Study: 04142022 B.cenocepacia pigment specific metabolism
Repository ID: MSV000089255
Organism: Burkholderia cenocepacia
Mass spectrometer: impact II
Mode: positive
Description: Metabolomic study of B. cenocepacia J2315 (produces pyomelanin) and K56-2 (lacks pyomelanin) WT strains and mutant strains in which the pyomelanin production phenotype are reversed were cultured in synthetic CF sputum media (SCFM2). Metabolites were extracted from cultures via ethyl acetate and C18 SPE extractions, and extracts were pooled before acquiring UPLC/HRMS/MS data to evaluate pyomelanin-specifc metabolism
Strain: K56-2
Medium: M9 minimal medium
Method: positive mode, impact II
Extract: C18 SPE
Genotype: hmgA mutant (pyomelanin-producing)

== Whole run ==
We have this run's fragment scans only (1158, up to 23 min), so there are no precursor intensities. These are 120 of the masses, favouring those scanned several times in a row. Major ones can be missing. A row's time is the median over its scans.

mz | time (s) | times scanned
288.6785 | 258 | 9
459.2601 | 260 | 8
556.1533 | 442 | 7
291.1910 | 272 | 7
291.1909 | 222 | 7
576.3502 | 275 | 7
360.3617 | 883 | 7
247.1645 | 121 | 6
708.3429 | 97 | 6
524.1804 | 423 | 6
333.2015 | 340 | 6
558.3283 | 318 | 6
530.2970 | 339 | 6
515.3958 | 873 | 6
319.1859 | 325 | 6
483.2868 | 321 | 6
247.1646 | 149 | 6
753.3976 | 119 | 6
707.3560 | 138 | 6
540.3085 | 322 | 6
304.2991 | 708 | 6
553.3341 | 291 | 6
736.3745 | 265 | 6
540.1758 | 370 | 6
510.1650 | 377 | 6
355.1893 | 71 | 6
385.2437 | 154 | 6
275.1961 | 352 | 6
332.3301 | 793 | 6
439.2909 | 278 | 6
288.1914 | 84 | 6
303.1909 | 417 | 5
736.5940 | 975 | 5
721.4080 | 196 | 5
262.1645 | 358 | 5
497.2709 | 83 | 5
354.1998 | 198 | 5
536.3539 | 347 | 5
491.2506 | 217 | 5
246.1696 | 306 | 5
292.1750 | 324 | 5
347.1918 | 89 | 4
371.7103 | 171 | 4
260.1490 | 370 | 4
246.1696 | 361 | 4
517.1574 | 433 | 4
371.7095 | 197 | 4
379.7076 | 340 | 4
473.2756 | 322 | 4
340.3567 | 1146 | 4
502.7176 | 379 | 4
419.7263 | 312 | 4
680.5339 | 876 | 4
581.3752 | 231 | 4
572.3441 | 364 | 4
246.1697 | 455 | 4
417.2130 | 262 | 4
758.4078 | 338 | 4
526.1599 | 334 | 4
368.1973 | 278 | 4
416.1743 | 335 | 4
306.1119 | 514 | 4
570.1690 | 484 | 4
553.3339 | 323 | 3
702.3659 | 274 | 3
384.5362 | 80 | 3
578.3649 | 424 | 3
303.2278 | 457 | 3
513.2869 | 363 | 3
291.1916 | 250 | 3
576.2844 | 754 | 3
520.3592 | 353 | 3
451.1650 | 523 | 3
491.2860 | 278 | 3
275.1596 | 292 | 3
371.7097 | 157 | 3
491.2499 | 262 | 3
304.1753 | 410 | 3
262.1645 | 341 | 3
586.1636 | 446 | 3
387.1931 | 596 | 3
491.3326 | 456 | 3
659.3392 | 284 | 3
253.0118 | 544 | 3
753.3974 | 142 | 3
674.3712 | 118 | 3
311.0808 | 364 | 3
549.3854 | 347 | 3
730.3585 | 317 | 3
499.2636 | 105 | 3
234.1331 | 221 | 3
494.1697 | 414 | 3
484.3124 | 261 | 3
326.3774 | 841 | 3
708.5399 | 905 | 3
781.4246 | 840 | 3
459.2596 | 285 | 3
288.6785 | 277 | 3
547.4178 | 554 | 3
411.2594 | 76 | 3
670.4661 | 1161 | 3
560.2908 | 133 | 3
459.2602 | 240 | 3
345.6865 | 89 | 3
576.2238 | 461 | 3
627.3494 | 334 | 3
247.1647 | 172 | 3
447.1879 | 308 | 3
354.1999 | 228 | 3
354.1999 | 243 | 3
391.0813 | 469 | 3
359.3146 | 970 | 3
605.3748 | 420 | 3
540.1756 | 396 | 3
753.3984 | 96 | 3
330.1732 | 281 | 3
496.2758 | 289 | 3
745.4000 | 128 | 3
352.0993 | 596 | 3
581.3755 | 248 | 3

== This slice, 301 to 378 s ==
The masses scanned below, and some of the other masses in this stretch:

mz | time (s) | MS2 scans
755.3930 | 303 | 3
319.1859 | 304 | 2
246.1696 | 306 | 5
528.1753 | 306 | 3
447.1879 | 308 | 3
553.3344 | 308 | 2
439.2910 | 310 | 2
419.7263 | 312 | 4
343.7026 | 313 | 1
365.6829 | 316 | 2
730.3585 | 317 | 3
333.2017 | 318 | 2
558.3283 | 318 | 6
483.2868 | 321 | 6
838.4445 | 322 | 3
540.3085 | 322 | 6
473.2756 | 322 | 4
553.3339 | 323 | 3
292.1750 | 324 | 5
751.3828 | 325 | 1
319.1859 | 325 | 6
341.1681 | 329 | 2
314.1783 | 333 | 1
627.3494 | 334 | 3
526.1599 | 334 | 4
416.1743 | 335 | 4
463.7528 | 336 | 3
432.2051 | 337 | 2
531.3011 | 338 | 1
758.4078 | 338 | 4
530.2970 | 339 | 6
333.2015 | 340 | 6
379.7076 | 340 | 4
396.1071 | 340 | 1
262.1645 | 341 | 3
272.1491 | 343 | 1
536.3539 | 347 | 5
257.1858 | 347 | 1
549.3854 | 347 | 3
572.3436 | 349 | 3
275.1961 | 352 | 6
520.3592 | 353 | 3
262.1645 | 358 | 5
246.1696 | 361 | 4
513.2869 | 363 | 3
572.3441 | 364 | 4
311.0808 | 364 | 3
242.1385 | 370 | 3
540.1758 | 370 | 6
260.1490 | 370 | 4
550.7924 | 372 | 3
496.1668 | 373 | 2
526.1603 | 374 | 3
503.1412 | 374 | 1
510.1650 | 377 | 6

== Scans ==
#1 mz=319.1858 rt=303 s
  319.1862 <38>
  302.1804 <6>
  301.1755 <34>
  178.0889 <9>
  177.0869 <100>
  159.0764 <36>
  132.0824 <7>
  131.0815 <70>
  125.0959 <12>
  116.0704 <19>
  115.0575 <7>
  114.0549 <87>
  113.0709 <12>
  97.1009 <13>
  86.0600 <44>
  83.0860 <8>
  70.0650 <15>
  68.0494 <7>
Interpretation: C14H27N2O6+; most likely C14H26N2O6 as [M+H]+. No structure assigned. Likely class: Carboxylic acids and derivatives.
Peaks:
- 319.1862 = precursor
- 301.1755 = C14H25N2O5+
- 177.0869 = C6H13N2O4+
- 159.0764 = C6H11N2O3+
- 131.0815 = C5H11N2O2+
- 125.0959 = C8H13O+
- 116.0704 = C5H10NO2+
- 114.0549 = C5H8NO2+
- 113.0709 = C5H9N2O+
- 97.1009 = C7H13+
- 86.0600 = C4H8NO+
- 83.0860 = C6H11+
- 70.0650 = C4H8N+
- 68.0494 = C4H6N+

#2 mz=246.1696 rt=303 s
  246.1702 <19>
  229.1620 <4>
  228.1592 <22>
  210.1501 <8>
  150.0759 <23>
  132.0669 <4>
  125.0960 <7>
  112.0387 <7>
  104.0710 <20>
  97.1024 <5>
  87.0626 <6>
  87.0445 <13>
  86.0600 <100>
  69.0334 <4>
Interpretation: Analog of 3-hydroxytetradecanoyl GABA (CCCCCCCCCCCC(O)CC(=O)NCCCC(=O)O); mass difference -84.0939, -C6H12. (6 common, 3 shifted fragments) That gives C12H23NO4 ([M+H]+). Likely change: C6H12 fewer (shorter chain). Treat the relationship as a lead only.
Peaks:
- 246.1702 = precursor
- 228.1592 = C12H22NO3+
- 125.0960 = C8H13O+
- 112.0387 = C5H6NO2+
- 104.0710 = C4H10NO2+
- 87.0445 = C4H7O2+
- 86.0600 = C4H8NO+
- 69.0334 = C4H5O+

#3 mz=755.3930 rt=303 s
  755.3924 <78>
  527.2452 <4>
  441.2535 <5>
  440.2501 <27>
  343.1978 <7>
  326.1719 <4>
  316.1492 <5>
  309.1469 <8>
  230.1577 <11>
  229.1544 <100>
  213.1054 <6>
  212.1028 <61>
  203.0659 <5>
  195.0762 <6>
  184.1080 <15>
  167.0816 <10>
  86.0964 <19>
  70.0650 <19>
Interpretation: C33H55N8O12+; most likely C33H54N8O12 as [M+H]+. No structure assigned.
Peaks:
- 755.3924 = precursor
- 316.1492 = C13H22N3O6+
- 229.1544 = C11H21N2O3+
- 212.1028 = C9H14N3O3+
- 203.0659 = C7H11N2O5+
- 195.0762 = C9H11N2O3+
- 184.1080 = C8H14N3O2+
- 167.0816 = C8H11N2O2+
- 86.0964 = C5H12N+
- 70.0650 = C4H8N+

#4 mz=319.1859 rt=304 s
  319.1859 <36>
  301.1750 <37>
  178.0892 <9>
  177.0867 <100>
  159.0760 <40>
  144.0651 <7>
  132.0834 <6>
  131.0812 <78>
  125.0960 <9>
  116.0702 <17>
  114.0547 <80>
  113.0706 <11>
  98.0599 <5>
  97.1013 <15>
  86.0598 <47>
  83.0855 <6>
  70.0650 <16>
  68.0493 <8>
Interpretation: C14H27N2O6+; most likely C14H26N2O6 as [M+H]+. No structure assigned. Likely class: Carboxylic acids and derivatives.
Peaks:
- 319.1859 = precursor
- 301.1750 = C14H25N2O5+
- 177.0867 = C6H13N2O4+
- 159.0760 = C6H11N2O3+
- 144.0651 = C6H10NO3+
- 131.0812 = C5H11N2O2+
- 125.0960 = C8H13O+
- 116.0702 = C5H10NO2+
- 114.0547 = C5H8NO2+
- 113.0706 = C5H9N2O+
- 98.0599 = C5H8NO+
- 97.1013 = C7H13+
- 86.0598 = C4H8NO+
- 83.0855 = C6H11+
- 70.0650 = C4H8N+
- 68.0493 = C4H6N+

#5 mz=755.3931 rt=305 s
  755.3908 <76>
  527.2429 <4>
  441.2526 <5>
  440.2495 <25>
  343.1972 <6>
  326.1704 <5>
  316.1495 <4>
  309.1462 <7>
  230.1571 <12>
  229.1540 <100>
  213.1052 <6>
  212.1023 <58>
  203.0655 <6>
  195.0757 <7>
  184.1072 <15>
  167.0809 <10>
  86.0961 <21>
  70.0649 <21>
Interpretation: C33H55N8O12+; most likely C33H54N8O12 as [M+H]+. No structure assigned.
Peaks:
- 309.1462 = C16H17N6O+
- 229.1540 = C11H21N2O3+
- 212.1023 = C9H14N3O3+
- 203.0655 = C7H11N2O5+
- 195.0757 = C9H11N2O3+
- 184.1072 = C8H14N3O2+
- 167.0809 = C8H11N2O2+
- 86.0961 = C5H12N+
- 70.0649 = C4H8N+

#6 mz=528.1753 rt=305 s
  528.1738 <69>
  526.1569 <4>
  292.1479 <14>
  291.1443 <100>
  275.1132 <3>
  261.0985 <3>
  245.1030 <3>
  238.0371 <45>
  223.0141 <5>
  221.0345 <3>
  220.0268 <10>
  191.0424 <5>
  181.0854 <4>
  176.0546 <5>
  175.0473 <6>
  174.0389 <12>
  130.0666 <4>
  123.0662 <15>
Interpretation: Formula C22H22FN9O6 ([M+H]+), rings plus double bonds: 16. No structure assigned.
Peaks:
- 528.1738 = precursor
- 291.1443 = C14H19N4O3+
- 176.0546 = C6H10NO5+
- 174.0389 = C6H8NO5+
- 123.0662 = C5H7N4+

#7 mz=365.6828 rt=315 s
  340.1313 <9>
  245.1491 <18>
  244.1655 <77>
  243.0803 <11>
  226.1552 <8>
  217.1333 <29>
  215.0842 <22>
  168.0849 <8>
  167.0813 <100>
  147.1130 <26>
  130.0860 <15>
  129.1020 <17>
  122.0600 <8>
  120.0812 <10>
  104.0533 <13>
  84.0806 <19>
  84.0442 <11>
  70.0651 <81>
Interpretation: Fragments with one fitting formula: 120.0812 C8H10N+, 84.0806 C5H10N+, 84.0442 C4H6NO+, 70.0651 C4H8N+. Often a marker: 84.0806 (lysine or pipecolate immonium), 70.0651 (proline immonium); isomers are possible.

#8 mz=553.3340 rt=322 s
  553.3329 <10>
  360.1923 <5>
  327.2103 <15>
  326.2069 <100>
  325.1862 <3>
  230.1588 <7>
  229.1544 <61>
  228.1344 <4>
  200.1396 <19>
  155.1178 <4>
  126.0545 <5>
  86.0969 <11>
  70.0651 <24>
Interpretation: [M+H]+ of C26H44N6O7; a weak lead is CCC(C)C(NC(=O)C(N)CC(N)=O)C(=O)N1CCCC1C(=O)N1CCCC1C(=O)NC(CC(C)C)C(=O)O or something close to it.
Peaks:
- 553.3329 = precursor
- 360.1923 = C19H26N3O4+
- 326.2069 = C16H28N3O4+
- 229.1544 = C11H21N2O3+
- 228.1344 = C10H18N3O3+
- 200.1396 = C9H18N3O2+
- 155.1178 = C8H15N2O+
- 126.0545 = C6H8NO2+
- 86.0969 = C5H12N+
- 70.0651 = C4H8N+

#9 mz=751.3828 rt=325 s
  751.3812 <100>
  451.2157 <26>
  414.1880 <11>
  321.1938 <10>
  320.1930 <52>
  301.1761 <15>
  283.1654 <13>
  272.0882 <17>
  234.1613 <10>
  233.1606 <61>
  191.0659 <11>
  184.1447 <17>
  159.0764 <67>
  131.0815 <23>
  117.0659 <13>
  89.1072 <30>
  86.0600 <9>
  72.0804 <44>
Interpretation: C30H55N8O14+; most likely C30H54N8O14 as [M+H]+. No structure assigned.
Peaks:
- 751.3812 = precursor
- 320.1930 = C12H26N5O5+
- 233.1606 = C9H21N4O3+
- 191.0659 = C6H11N2O5+
- 184.1447 = C9H18N3O+
- 159.0764 = C6H11N2O3+
- 131.0815 = C5H11N2O2+
- 117.0659 = C4H9N2O2+
- 89.1072 = C4H13N2+
- 86.0600 = C4H8NO+
- 72.0804 = C4H10N+

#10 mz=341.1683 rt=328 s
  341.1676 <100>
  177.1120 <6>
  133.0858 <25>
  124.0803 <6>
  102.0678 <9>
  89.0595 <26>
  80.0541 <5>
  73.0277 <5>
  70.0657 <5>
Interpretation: C14H26N2NaO6+; most likely C14H26N2O6 as [M+Na]+. No structure assigned. Likely class: Carboxylic acids and derivatives. Another ion of the same compound would help confirm this.
Peaks:
- 341.1676 = precursor
- 177.1120 = C8H17O4+
- 133.0858 = C6H13O3+
- 89.0595 = C4H9O2+
- 73.0277 = C3H5O2+
- 70.0657 = C4H8N+

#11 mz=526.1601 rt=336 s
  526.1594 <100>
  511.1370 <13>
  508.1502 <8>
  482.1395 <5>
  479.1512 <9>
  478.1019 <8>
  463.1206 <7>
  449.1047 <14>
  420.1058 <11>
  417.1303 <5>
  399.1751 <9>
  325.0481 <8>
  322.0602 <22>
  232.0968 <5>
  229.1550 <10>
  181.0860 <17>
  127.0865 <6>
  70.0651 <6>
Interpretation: Tentative formulas, best first: C27H23F3N3O5+, score 0.15; C26H25FN3O8+, score 0.12. Precursor loses H2O to 508.1502. Fragments with one fitting formula: 70.0651 C4H8N+. Often a marker: 70.0651 (proline immonium); isomers are possible.

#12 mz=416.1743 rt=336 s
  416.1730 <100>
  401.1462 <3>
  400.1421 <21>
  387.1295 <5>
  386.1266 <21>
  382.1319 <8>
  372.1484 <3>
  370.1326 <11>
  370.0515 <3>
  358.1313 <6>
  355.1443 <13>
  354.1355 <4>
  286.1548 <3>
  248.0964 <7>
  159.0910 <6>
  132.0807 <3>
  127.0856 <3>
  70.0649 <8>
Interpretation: Tentative formulas, best first: C20H26N5O3S+, score 0.24. Precursor loses C2H6O to 370.1326. Fragments with one fitting formula: 159.0910 C10H11N2+, 132.0807 C9H10N+, 70.0649 C4H8N+. Often a marker: 159.0910 (tryptophan immonium), 70.0649 (proline immonium); isomers are possible.

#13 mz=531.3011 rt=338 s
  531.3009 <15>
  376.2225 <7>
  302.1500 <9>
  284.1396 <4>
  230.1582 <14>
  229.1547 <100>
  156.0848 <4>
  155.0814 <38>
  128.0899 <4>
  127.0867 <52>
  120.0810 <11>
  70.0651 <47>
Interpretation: C27H40N5O6+; most likely C27H39N5O6 as [M+H]+. No structure assigned. The selected precursor is its M+1 isotope peak.

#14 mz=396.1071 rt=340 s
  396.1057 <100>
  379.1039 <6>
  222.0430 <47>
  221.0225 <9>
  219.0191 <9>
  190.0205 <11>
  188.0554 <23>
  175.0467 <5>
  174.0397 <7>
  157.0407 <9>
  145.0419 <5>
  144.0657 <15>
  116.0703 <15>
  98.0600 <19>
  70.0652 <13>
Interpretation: Fragments with one fitting formula: 144.0657 C6H10NO3+, 116.0703 C5H10NO2+, 70.0652 C4H8N+. Often a marker: 70.0652 (proline immonium); isomers are possible.

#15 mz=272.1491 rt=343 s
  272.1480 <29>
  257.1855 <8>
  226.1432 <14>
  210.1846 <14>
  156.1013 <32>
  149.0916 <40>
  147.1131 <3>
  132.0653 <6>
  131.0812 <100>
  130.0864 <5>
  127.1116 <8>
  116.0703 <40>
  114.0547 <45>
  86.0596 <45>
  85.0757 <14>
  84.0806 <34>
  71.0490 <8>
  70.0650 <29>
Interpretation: Best ion formula, uncertain: C13H22NO5+. The call may need more than this one scan.
Peaks:
- 272.1480 = precursor
- 226.1432 = C12H20NO3+
- 156.1013 = C8H14NO2+
- 132.0653 = C5H10NO3+
- 130.0864 = C6H12NO2+
- 127.1116 = C8H15O+
- 116.0703 = C5H10NO2+
- 114.0547 = C5H8NO2+
- 86.0596 = C4H8NO+
- 84.0806 = C5H10N+
- 71.0490 = C4H7O+
- 70.0650 = C4H8N+

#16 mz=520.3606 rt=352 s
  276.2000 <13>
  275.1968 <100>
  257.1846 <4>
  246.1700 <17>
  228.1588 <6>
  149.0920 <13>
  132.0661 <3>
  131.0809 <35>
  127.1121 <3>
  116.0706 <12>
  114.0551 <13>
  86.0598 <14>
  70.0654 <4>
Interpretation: Fragments with one fitting formula: 149.0920 C5H13N2O3+, 131.0809 C5H11N2O2+, 116.0706 C5H10NO2+, 114.0551 C5H8NO2+, 86.0598 C4H8NO+.

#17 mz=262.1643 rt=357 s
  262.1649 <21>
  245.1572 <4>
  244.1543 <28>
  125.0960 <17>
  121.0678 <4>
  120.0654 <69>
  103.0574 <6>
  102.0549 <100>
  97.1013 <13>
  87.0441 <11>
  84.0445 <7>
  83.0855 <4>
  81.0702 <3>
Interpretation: C12H24NO5+; most likely C12H23NO5 as [M+H]+. No structure assigned.
Peaks:
- 262.1649 = precursor
- 244.1543 = C12H22NO4+
- 125.0960 = C8H13O+
- 120.0654 = C4H10NO3+
- 102.0549 = C4H8NO2+
- 97.1013 = C7H13+
- 87.0441 = C4H7O2+
- 84.0445 = C4H6NO+

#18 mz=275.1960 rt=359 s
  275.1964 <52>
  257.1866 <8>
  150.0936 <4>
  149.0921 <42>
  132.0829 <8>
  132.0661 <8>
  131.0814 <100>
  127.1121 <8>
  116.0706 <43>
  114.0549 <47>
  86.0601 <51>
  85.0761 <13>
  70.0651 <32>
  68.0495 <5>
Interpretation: The ion is C13H27N2O4+.
Peaks:
- 275.1964 = precursor
- 257.1866 = C13H25N2O3+
- 149.0921 = C5H13N2O3+
- 132.0661 = C5H10NO3+
- 131.0814 = C5H11N2O2+
- 127.1121 = C8H15O+
- 116.0706 = C5H10NO2+
- 114.0549 = C5H8NO2+
- 86.0601 = C4H8NO+
- 85.0761 = C4H9N2+
- 70.0651 = C4H8N+
- 68.0495 = C4H6N+

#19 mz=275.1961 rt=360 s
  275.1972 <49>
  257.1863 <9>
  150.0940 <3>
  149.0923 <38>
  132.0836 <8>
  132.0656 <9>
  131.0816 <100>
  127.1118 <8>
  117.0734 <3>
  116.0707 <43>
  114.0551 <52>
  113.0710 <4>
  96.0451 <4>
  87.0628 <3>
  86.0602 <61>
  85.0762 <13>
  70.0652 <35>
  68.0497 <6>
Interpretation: The ion is C13H27N2O4+.
Peaks:
- 275.1972 = precursor
- 257.1863 = C13H25N2O3+
- 149.0923 = C5H13N2O3+
- 132.0656 = C5H10NO3+
- 131.0816 = C5H11N2O2+
- 127.1118 = C8H15O+
- 116.0707 = C5H10NO2+
- 114.0551 = C5H8NO2+
- 86.0602 = C4H8NO+
- 85.0762 = C4H9N2+
- 70.0652 = C4H8N+
- 68.0497 = C4H6N+

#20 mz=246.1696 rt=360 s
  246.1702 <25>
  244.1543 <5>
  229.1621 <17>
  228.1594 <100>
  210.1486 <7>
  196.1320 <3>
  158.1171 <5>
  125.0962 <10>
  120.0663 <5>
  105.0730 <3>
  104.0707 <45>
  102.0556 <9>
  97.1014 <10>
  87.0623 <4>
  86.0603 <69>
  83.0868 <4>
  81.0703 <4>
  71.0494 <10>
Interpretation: The ion is C12H24NO4+.
Peaks:
- 246.1702 = precursor
- 228.1594 = C12H22NO3+
- 210.1486 = C12H20NO2+
- 158.1171 = C8H16NO2+
- 125.0962 = C8H13O+
- 120.0663 = C4H10NO3+
- 104.0707 = C4H10NO2+
- 102.0556 = C4H8NO2+
- 97.1014 = C7H13+
- 86.0603 = C4H8NO+
- 71.0494 = C4H7O+

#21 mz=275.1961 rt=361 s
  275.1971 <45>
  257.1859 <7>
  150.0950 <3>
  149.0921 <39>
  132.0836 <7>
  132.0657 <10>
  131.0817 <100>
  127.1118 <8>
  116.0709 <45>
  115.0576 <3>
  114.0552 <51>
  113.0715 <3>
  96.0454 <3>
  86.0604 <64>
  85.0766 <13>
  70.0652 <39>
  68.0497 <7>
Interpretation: The ion is C13H27N2O4+.
Peaks:
- 275.1971 = precursor
- 257.1859 = C13H25N2O3+
- 149.0921 = C5H13N2O3+
- 132.0657 = C5H10NO3+
- 131.0817 = C5H11N2O2+
- 127.1118 = C8H15O+
- 116.0709 = C5H10NO2+
- 114.0552 = C5H8NO2+
- 86.0604 = C4H8NO+
- 85.0766 = C4H9N2+
- 70.0652 = C4H8N+
- 68.0497 = C4H6N+

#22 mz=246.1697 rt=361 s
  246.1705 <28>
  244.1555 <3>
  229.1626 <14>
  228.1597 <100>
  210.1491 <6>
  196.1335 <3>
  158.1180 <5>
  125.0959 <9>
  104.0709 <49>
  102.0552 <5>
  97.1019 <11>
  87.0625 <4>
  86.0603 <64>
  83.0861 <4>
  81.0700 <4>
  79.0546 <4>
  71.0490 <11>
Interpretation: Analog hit: 3-hydroxylauroyl GABA | CCCCCCCCCC(O)CC(=O)NCCCC(=O)O | [M+H]+ | delta -56.0626 | -C4H8. (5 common, 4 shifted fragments) So [M+H]+ of C12H23NO4. The link is tentative.
Peaks:
- 246.1705 = precursor
- 228.1597 = C12H22NO3+
- 210.1491 = C12H20NO2+
- 125.0959 = C8H13O+
- 104.0709 = C4H10NO2+
- 97.1019 = C7H13+
- 86.0603 = C4H8NO+
- 83.0861 = C6H11+
- 81.0700 = C6H9+

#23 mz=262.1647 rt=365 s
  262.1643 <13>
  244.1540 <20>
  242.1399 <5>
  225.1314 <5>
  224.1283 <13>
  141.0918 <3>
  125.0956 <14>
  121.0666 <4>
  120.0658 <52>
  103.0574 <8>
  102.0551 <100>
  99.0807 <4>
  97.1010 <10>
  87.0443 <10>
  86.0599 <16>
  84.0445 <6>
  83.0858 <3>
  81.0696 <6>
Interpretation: C12H24NO5+; most likely C12H23NO5 as [M+H]+. No structure assigned.
Peaks:
- 262.1643 = precursor
- 244.1540 = C12H22NO4+
- 125.0956 = C8H13O+
- 120.0658 = C4H10NO3+
- 102.0551 = C4H8NO2+
- 97.1010 = C7H13+
- 87.0443 = C4H7O2+
- 86.0599 = C4H8NO+
- 84.0445 = C4H6NO+
- 81.0696 = C6H9+

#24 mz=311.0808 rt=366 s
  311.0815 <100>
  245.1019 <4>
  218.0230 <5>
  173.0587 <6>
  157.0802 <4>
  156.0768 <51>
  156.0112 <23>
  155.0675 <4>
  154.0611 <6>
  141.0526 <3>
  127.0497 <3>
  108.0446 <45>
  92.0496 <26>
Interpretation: C12H14N4O4S, seen as [M+H]+. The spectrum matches Sulfadimethoxine, COc1cc(NS(=O)(=O)c2ccc(N)cc2)nc(OC)n1 (MSI level 2). Could also be Sulfadoxine (COc1ncnc(NS(=O)(=O)c2ccc(N)cc2)c1OC).
Peaks:
- 311.0815 = precursor
- 245.1019 = C12H13N4O2+
- 218.0230 = C6H8N3O4S+
- 156.0768 = C6H10N3O2+
- 156.0112 = C6H6NO2S+
- 154.0611 = C6H8N3O2+
- 127.0497 = C5H7N2O2+
- 108.0446 = C6H6NO+
- 92.0496 = C6H6N+

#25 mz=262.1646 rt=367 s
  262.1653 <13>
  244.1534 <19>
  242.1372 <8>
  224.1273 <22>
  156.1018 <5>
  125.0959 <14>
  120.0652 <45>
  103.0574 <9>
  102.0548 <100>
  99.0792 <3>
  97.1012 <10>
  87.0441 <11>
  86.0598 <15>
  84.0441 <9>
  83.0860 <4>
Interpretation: C12H24NO5+; most likely C12H23NO5 as [M+H]+. No structure assigned.
Peaks:
- 262.1653 = precursor
- 244.1534 = C12H22NO4+
- 156.1018 = C8H14NO2+
- 125.0959 = C8H13O+
- 120.0652 = C4H10NO3+
- 102.0548 = C4H8NO2+
- 97.1012 = C7H13+
- 87.0441 = C4H7O2+
- 86.0598 = C4H8NO+
- 84.0441 = C4H6NO+

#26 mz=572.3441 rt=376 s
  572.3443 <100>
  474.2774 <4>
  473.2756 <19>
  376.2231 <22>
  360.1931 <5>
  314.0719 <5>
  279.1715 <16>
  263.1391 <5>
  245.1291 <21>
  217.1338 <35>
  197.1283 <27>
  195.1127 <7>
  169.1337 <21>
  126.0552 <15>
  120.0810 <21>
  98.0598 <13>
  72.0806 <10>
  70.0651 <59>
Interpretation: [M+H]+ of C30H45N5O6; a weak lead is CC(C)CC(NC(=O)C(Cc1ccccc1)NC(=O)C1CCCN1C(=O)C1CCCN1C(=O)C(N)C(C)C)C(=O)O or something close to it. Likely class: Polypeptides.
Peaks:
- 572.3443 = precursor
- 473.2756 = C25H37N4O5+
- 376.2231 = C20H30N3O4+
- 279.1715 = C15H23N2O3+
- 263.1391 = C14H19N2O3+
- 245.1291 = C14H17N2O2+
- 217.1338 = C13H17N2O+
- 197.1283 = C10H17N2O2+
- 195.1127 = C10H15N2O2+
- 169.1337 = C9H17N2O+
- 126.0552 = C6H8NO2+
- 120.0810 = C8H10N+
- 98.0598 = C5H8NO+
- 72.0806 = C4H10N+
- 70.0651 = C4H8N+

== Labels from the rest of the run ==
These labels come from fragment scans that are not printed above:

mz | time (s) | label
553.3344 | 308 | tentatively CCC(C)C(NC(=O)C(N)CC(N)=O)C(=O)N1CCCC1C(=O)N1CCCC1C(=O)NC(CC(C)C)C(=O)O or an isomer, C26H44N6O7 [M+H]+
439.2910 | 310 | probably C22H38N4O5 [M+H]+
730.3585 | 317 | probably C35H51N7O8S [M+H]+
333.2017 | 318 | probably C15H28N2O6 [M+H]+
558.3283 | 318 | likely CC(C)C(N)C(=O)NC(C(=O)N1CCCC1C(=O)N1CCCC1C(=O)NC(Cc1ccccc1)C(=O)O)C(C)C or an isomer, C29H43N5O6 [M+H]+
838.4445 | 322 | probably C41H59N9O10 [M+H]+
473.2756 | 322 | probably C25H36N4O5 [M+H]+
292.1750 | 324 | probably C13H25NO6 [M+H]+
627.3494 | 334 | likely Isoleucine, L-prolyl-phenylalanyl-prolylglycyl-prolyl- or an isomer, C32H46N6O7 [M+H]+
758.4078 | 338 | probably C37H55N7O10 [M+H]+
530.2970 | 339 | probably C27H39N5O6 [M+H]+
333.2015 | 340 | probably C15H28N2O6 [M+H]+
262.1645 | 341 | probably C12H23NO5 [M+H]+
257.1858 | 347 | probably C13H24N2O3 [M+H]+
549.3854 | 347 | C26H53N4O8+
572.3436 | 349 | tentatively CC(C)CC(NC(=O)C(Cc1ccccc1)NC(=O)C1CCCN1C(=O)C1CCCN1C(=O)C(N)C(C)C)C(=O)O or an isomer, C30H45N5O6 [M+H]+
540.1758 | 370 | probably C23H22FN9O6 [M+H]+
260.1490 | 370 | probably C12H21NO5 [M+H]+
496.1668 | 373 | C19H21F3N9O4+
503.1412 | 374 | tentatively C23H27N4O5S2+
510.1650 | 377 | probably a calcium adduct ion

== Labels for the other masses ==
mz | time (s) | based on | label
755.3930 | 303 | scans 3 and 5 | probably C33H54N8O12 [M+H]+
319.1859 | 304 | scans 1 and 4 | probably C14H26N2O6 [M+H]+
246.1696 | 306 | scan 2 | probably C12H23NO4 [M+H]+
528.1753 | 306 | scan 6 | probably C22H22FN9O6 [M+H]+
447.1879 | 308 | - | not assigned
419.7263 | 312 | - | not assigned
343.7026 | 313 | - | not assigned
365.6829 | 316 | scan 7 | not assigned
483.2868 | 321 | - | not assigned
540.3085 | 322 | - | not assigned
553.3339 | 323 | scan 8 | tentatively CCC(C)C(NC(=O)C(N)CC(N)=O)C(=O)N1CCCC1C(=O)N1CCCC1C(=O)NC(CC(C)C)C(=O)O or an isomer, C26H44N6O7 [M+H]+
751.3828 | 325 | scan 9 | probably C30H54N8O14 [M+H]+
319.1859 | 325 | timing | probably [M+H]+ of the molecule that gives 341.1681 (C14H26N2O6)
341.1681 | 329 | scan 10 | probably C14H26N2O6 [M+Na]+
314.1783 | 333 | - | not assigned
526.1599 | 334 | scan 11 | not assigned
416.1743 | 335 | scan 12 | not assigned
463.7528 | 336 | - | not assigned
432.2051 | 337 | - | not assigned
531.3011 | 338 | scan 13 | perhaps an isotope peak of C27H40N5O6+
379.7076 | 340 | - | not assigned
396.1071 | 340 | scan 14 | not assigned
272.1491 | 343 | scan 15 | tentatively C13H22NO5+
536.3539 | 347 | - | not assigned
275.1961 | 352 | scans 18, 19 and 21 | C13H27N2O4+
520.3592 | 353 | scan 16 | not assigned
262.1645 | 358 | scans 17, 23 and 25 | probably C12H23NO5 [M+H]+
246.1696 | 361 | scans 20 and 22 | probably C12H23NO4 [M+H]+
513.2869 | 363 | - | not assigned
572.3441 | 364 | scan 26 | tentatively CC(C)CC(NC(=O)C(Cc1ccccc1)NC(=O)C1CCCN1C(=O)C1CCCN1C(=O)C(N)C(C)C)C(=O)O or an isomer, C30H45N5O6 [M+H]+
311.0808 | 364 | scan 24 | putatively Sulfadimethoxine or an isomer, C12H14N4O4S [M+H]+, often an added standard
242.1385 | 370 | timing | probably [M+H-H2O]+ of the molecule that gives 260.1490 (C12H21NO5)
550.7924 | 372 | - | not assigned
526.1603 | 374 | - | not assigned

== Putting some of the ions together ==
- At 329 s, 2 masses probably come from one molecule, C14H26N2O6: 341.1681 [M+Na]+ and 319.1859 [M+H]+.
- At 370 s, 2 masses probably come from one molecule, C12H21NO5: 260.1490 [M+H]+ and 242.1385 [M+H-H2O]+.